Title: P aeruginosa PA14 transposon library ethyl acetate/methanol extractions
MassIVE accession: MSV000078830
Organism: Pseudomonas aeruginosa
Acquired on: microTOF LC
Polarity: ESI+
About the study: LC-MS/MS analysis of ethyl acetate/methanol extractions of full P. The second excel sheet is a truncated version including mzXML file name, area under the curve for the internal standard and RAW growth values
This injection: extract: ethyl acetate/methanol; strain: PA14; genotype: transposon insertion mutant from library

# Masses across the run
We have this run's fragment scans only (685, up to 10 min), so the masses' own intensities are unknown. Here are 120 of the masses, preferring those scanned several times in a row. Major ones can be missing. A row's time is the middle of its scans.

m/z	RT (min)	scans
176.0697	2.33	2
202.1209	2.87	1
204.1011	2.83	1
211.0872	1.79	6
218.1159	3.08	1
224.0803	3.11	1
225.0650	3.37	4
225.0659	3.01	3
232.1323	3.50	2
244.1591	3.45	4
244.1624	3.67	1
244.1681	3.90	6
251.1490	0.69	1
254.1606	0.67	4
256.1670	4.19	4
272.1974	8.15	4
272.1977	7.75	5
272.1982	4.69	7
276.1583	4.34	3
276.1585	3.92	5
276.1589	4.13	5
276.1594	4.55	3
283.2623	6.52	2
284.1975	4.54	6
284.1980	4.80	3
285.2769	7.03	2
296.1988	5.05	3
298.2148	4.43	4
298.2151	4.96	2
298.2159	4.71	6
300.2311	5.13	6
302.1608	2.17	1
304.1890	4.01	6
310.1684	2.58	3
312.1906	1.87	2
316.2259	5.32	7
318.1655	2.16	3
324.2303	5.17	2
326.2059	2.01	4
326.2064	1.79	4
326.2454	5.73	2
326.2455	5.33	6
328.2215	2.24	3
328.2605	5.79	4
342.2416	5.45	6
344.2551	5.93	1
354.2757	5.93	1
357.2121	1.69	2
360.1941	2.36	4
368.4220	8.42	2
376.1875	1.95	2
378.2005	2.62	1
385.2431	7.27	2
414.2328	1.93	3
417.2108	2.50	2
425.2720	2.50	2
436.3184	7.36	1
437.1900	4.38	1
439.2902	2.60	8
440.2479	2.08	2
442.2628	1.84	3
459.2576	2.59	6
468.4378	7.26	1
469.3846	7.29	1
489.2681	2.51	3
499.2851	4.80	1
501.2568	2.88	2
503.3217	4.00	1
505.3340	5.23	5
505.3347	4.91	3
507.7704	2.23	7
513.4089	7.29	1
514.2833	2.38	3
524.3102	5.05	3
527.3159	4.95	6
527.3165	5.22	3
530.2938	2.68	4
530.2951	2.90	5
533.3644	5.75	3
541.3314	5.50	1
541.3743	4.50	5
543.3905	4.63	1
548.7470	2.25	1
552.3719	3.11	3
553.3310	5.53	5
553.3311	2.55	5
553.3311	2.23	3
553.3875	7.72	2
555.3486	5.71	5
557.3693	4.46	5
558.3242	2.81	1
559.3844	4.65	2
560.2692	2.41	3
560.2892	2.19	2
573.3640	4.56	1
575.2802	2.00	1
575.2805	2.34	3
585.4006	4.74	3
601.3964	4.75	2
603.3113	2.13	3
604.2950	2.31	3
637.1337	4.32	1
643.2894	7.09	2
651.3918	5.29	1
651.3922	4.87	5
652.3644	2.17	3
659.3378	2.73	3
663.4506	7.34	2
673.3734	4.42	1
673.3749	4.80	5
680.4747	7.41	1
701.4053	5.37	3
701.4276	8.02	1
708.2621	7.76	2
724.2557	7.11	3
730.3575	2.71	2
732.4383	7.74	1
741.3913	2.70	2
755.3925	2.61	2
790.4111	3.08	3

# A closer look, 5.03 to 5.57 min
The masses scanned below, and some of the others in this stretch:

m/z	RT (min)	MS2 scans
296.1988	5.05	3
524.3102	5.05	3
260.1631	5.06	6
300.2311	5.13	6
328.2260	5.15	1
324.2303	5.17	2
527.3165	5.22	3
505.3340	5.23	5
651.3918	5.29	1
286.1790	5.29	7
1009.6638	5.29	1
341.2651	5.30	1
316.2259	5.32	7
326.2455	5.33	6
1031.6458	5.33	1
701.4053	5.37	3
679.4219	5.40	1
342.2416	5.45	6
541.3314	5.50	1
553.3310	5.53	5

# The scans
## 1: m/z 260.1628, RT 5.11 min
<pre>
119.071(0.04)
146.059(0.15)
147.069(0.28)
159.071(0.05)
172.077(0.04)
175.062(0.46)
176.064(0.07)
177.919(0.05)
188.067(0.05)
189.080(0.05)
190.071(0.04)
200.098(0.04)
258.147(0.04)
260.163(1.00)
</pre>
Ion C16H22NO2+, likely [M+H]+ of C16H21NO2; structure open. Confidence 0.75.
Chance of each structure for C16H21NO2 [M+H]+:
2-heptyl-3-hydroxy-4(1H)-Quinolone, CCCCCCCc1nc2ccccc2c(O)c1O: 0.37
none of these: 0.63
Annotated peaks:
146.059 = C9H8NO+
172.077 = C11H10NO+
260.163 = C16H22NO2+ precursor

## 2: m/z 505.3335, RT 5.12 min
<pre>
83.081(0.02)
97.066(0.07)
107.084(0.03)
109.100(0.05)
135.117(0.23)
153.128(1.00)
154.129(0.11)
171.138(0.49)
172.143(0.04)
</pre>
[M+H]+ of C26H48O9; probably Rha-C10-C10, CCCCCCCC(CC(=O)O)OC(=O)CC(CCCCCCC)OC1OC(C)C(O)C(O)C1O or a near isomer. Confidence 0.79. Class: Fatty Acyls.
Annotated peaks:
97.066 = C6H9O+
109.100 = C8H13+
135.117 = C10H15+
153.128 = C10H17O+
171.138 = C10H19O2+

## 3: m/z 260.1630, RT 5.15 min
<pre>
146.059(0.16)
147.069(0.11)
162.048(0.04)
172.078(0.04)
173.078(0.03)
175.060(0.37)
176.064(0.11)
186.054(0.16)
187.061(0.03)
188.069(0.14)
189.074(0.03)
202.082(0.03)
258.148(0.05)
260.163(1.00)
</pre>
Ion C16H22NO2+, likely [M+H]+ of C16H21NO2; structure open.

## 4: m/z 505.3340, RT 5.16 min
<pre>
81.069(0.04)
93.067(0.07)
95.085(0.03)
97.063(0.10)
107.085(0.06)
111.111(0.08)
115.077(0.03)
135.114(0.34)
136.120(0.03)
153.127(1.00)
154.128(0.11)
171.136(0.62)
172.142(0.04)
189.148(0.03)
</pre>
[M+H]+ of C26H48O9; probably Rha-C10-C10, CCCCCCCC(CC(=O)O)OC(=O)CC(CCCCCCC)OC1OC(C)C(O)C(O)C1O or a near isomer. Confidence 0.78. Class: Fatty Acyls.
Annotated peaks:
97.063 = C6H9O+
107.085 = C8H11+
153.127 = C10H17O+
171.136 = C10H19O2+

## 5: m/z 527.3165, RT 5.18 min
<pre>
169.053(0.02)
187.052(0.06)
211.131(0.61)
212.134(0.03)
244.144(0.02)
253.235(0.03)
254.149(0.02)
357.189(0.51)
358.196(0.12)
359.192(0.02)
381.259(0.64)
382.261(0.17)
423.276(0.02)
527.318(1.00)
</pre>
Comes out with scan 2, and together they fit one molecule, C26H48O9, as [M+H]+ there and [M+Na]+ here. [M+Na]+ of C26H48O9; probably Rha-C10-C10, CCCCCCCC(CC(=O)O)OC(=O)CC(CCCCCCC)OC1OC(C)C(O)C(O)C1O or a near isomer. Confidence 0.79. Class: Fatty Acyls.
Annotated peaks:
381.259 = C20H38NaO5+
527.318 = C26H48NaO9+ precursor

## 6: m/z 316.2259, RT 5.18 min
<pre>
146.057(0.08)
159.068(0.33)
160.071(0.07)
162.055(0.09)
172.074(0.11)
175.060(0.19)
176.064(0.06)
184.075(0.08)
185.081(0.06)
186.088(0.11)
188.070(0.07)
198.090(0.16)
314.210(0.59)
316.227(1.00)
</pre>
Ion C20H30NO2+, likely [M+H]+ of C20H29NO2; structure open.

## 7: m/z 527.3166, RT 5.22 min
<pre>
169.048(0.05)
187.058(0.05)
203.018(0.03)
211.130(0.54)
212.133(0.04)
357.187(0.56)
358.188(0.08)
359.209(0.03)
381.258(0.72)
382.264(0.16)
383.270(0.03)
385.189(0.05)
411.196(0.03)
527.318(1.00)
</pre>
Comes out with scan 2, and together they fit one molecule, C26H48O9, as [M+H]+ there and [M+Na]+ here. [M+Na]+ of C26H48O9; probably Rha-C10-C10, CCCCCCCC(CC(=O)O)OC(=O)CC(CCCCCCC)OC1OC(C)C(O)C(O)C1O or a near isomer. Confidence 0.79. Class: Fatty Acyls.
Annotated peaks:
359.209 = C18H31O7+
381.258 = C20H38NaO5+
527.318 = C26H48NaO9+ precursor

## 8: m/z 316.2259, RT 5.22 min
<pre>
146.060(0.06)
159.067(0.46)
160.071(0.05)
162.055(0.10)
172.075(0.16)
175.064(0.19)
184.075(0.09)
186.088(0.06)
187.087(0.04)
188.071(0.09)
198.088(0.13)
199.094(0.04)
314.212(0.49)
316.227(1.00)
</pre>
Ion C20H30NO2+, likely [M+H]+ of C20H29NO2; structure open. Confidence 0.96. Class: Quinolines and derivatives.
Chance of each structure for C20H29NO2 [M+H]+:
1-hydroxy-2-undecylquinolin-4-one, CCCCCCCCCCCc1cc(=O)c2ccccc2n1O: 0.50
3-hydroxy-2-undecyl-1H-quinolin-4-one, CCCCCCCCCCCc1[nH]c2ccccc2c(=O)c1O: 0.07
2-decyl-1-hydroxy-3-methylquinolin-4-one, CCCCCCCCCCc1c(C)c(=O)c2ccccc2n1O: 0.04
none of these: 0.39
Annotated peaks:
146.060 = C9H8NO+
162.055 = C9H8NO2+
172.075 = C11H10NO+
188.071 = C11H10NO2+
316.227 = C20H30NO2+ precursor

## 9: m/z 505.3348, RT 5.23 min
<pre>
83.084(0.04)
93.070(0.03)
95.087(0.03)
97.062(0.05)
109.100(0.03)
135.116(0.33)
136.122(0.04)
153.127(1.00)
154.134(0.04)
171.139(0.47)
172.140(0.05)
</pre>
[M+H]+ of C26H48O9; probably Rha-C10-C10, CCCCCCCC(CC(=O)O)OC(=O)CC(CCCCCCC)OC1OC(C)C(O)C(O)C1O or a near isomer. Confidence 0.78. Class: Fatty Acyls.
Annotated peaks:
135.116 = C10H15+
153.127 = C10H17O+
171.139 = C10H19O2+

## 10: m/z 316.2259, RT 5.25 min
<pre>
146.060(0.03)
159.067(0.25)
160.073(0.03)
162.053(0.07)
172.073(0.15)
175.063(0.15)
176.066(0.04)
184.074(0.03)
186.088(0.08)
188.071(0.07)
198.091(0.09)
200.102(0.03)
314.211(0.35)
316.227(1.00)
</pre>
Ion C20H30NO2+, likely [M+H]+ of C20H29NO2; structure open.

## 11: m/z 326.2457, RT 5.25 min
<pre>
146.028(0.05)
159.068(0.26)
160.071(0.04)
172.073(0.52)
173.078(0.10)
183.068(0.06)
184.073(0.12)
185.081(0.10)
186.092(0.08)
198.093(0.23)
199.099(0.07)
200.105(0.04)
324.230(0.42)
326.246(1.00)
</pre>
Ion C22H32NO+, likely [M+H]+ of C22H31NO; structure open.

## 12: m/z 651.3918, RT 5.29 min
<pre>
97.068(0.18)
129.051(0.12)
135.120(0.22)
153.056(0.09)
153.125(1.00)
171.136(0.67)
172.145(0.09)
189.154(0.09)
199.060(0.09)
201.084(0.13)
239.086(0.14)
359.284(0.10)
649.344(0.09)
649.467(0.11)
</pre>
Composition C32H59O13+; not identified further. Much of the strong signal is not assigned to this ion.

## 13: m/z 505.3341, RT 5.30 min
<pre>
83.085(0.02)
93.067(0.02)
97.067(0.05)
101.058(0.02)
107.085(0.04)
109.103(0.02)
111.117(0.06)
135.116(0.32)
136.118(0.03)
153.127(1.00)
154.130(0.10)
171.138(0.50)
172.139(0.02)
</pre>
[M+H]+ of C26H48O9; probably Rha-C10-C10, CCCCCCCC(CC(=O)O)OC(=O)CC(CCCCCCC)OC1OC(C)C(O)C(O)C1O or a near isomer. Confidence 0.79. Class: Fatty Acyls.
Annotated peaks:
97.067 = C6H9O+
107.085 = C8H11+
111.117 = C8H15+
135.116 = C10H15+
153.127 = C10H17O+
171.138 = C10H19O2+

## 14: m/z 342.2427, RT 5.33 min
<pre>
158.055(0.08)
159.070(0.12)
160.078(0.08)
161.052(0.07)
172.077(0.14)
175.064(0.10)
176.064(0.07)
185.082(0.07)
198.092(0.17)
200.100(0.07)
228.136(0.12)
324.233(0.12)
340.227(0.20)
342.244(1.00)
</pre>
Composition C22H32NO2+; not identified further.

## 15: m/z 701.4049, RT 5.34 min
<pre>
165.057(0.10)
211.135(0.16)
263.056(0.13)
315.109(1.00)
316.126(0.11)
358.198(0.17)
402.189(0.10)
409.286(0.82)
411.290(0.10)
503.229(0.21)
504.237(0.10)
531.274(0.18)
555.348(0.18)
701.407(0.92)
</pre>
Tentatively CCCCCCCCCC(CC(=O)O)OC(=O)CC(CCCCCCC)OC1OC(C)C(O)C(O)C1OC1OC(C)C(O)C(O)C1O or a related isomer (C34H62O13, [M+Na]+). Confidence 0.52. Class: Fatty Acyls. A better scan would help confirm this.
Chance of each structure for C34H62O13 [M+Na]+:
CCCCCCCCCC(CC(=O)O)OC(=O)CC(CCCCCCC)OC1OC(C)C(O)C(O)C1OC1OC(C)C(O)C(O)C1O: 0.34
none of these: 0.66
Annotated peaks:
211.135 = C12H19O3+
263.056 = C13H11O6+
315.109 = C14H19O8+
555.348 = C28H52NaO9+
701.407 = C34H62NaO13+ precursor

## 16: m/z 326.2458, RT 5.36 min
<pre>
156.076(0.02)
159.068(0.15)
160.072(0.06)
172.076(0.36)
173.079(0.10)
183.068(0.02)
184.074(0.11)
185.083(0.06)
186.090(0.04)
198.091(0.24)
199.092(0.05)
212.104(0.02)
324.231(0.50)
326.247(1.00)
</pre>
Ion C22H32NO+, likely [M+H]+ of C22H31NO; structure open. Confidence 0.98. Class: Quinolines and derivatives.
Annotated peaks:
172.076 = C11H10NO+
186.090 = C12H12NO+
198.091 = C13H12NO+
212.104 = C14H14NO+
326.247 = C22H32NO+ precursor

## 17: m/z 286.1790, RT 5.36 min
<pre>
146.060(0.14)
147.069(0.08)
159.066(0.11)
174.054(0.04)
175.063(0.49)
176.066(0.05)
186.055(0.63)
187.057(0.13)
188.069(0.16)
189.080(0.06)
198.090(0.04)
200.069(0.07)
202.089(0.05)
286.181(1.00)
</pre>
Reads as calcium adduct ion (CaC15H29NNa+). Confidence 0.79.

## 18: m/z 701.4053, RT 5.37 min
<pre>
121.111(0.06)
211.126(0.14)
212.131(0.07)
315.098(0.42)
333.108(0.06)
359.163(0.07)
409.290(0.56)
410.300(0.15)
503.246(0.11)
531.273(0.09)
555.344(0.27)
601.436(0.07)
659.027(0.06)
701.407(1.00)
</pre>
Best ion formula, uncertain: C34H62NaO13+. A better scan would help confirm this. Confidence 0.71.
Chance of each structure for C34H62O13 [M+Na]+:
CCCCCCCCCC(CC(=O)O)OC(=O)CC(CCCCCCC)OC1OC(C)C(O)C(O)C1OC1OC(C)C(O)C(O)C1O: 0.21
none of these: 0.79
Annotated peaks:
531.273 = C24H44NaO11+
555.344 = C28H52NaO9+
701.407 = C34H62NaO13+ precursor

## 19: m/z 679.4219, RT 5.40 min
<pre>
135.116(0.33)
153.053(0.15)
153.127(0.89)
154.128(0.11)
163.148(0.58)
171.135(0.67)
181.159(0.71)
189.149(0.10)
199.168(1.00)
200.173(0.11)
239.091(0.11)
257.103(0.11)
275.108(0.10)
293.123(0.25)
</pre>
Elutes with scan 15, and together they fit one molecule, C34H62O13, as [M+Na]+ there and [M+H]+ here. Tentatively CCCCCCCCCC(CC(=O)O)OC(=O)CC(CCCCCCC)OC1OC(C)C(O)C(O)C1OC1OC(C)C(O)C(O)C1O or a related isomer (C34H62O13, [M+H]+). Confidence 0.52. Class: Fatty Acyls.
Chance of each structure for C34H62O13 [M+H]+:
CCCCCCCCCC(CC(=O)O)OC(=O)CC(CCCCCCC)OC1OC(C)C(O)C(O)C1OC1OC(C)C(O)C(O)C1O: 0.16
CCCCCCCCCC(CC(=O)OC(CCCCCCC)CC(=O)O)OC1OC(C)C(O)C(O)C1OC1OC(C)C(O)C(O)C1O: 0.14
CCCCCCCCCC(CC(=O)O)OC(=O)CC(CCCCCCC)OC1OC(C)C(O)C(OC2OC(C)C(O)C(O)C2O)C1O: 0.04
none of these: 0.66
Annotated peaks:
135.116 = C10H15+
153.053 = C8H9O3+
153.127 = C10H17O+
163.148 = C12H19+
181.159 = C12H21O+
189.149 = C10H21O3+
199.168 = C12H23O2+
239.091 = C12H15O5+
257.103 = C12H17O6+
275.108 = C19H15O2+
293.123 = C12H21O8+

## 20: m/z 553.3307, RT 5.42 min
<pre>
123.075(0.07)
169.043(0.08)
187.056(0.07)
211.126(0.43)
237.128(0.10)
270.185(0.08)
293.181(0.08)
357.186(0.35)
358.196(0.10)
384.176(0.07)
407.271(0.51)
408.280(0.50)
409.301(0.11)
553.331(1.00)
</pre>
Best ion formula, uncertain: C28H50NaO9+. A better scan would help confirm this.

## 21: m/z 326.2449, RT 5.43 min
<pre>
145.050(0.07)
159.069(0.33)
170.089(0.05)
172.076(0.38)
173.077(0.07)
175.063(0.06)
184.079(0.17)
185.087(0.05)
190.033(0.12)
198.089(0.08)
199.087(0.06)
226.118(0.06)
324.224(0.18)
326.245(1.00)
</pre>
Best ion formula, uncertain: C22H32NO+.

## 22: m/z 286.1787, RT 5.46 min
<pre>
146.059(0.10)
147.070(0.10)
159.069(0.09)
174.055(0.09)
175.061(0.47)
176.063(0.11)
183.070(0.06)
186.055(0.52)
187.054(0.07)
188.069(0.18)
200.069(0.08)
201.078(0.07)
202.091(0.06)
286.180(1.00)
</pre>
Best ion formula, uncertain: C18H24NO2+. Confidence 0.59.
Chance of each structure for C18H23NO2 [M+H]+:
1-hydroxy-2-(non-1-en-1-yl)quinolin-4-one, CCCCCCCC=Cc1cc(=O)c2ccccc2n1O: 0.31
1-hydroxy-2-[(E)-non-2-enyl]quinolin-4-one, CCCCCCC=CCc1cc(=O)c2ccccc2n1O: 0.04
none of these: 0.65
Annotated peaks:
146.059 = C9H8NO+
174.055 = C10H8NO2+
186.055 = C11H8NO2+
188.069 = C11H10NO2+
200.069 = C12H10NO2+
286.180 = C18H24NO2+ precursor

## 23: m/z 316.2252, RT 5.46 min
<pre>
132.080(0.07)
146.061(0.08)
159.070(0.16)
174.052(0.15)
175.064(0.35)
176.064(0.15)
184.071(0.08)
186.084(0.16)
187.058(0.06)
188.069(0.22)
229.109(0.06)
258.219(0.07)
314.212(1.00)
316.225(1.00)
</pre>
Ion C20H30NO2+, likely [M+H]+ of C20H29NO2; structure open.

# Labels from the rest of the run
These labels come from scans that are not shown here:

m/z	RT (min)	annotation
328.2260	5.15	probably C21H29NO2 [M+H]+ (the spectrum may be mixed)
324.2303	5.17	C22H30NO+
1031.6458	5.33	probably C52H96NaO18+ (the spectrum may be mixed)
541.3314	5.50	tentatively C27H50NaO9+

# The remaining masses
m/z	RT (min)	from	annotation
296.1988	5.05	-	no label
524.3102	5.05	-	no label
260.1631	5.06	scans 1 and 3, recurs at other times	probably C16H21NO2 [M+H]+ (perhaps background, or a peak's tail)
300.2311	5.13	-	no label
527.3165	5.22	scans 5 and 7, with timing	probably [M+Na]+ of the molecule that gives 505.3340 (likely Rha-C10-C10 or an isomer)
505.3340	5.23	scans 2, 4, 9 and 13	likely Rha-C10-C10 or an isomer, C26H48O9 [M+H]+
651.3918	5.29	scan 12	probably C32H59O13+ (the spectrum may be mixed)
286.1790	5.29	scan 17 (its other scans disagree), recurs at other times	probably a calcium adduct ion (perhaps background, or a peak's tail)
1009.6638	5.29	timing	probably [2M+H]+ of the molecule that gives 505.3340 (likely Rha-C10-C10 or an isomer)
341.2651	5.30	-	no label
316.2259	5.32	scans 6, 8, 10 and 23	probably C20H29NO2 [M+H]+
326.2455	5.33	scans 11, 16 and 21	probably C22H31NO [M+H]+
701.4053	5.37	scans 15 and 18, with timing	probably [M+Na]+ of the molecule that gives 679.4219 (C34H62O13)
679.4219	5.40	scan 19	tentatively CCCCCCCCCC(CC(=O)O)OC(=O)CC(CCCCCCC)OC1OC(C)C(O)C(O)C1OC1OC(C)C(O)C(O)C1O or an isomer, C34H62O13 [M+H]+
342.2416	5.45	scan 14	probably C22H32NO2+
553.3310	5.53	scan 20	tentatively C28H50NaO9+

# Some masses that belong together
- At 5.23 min, 3 masses probably come from one molecule, likely Rha-C10-C10 or an isomer (C26H48O9): 505.3340 [M+H]+, 527.3165 [M+Na]+ and 1009.6638 [2M+H]+.
- At 5.40 min, 2 masses probably come from one molecule, tentatively CCCCCCCCCC(CC(=O)O)OC(=O)CC(CCCCCCC)OC1OC(C)C(O)C(O)C1OC1OC(C)C(O)C(O)C1O or an isomer (C34H62O13): 679.4219 [M+H]+ and 701.4053 [M+Na]+.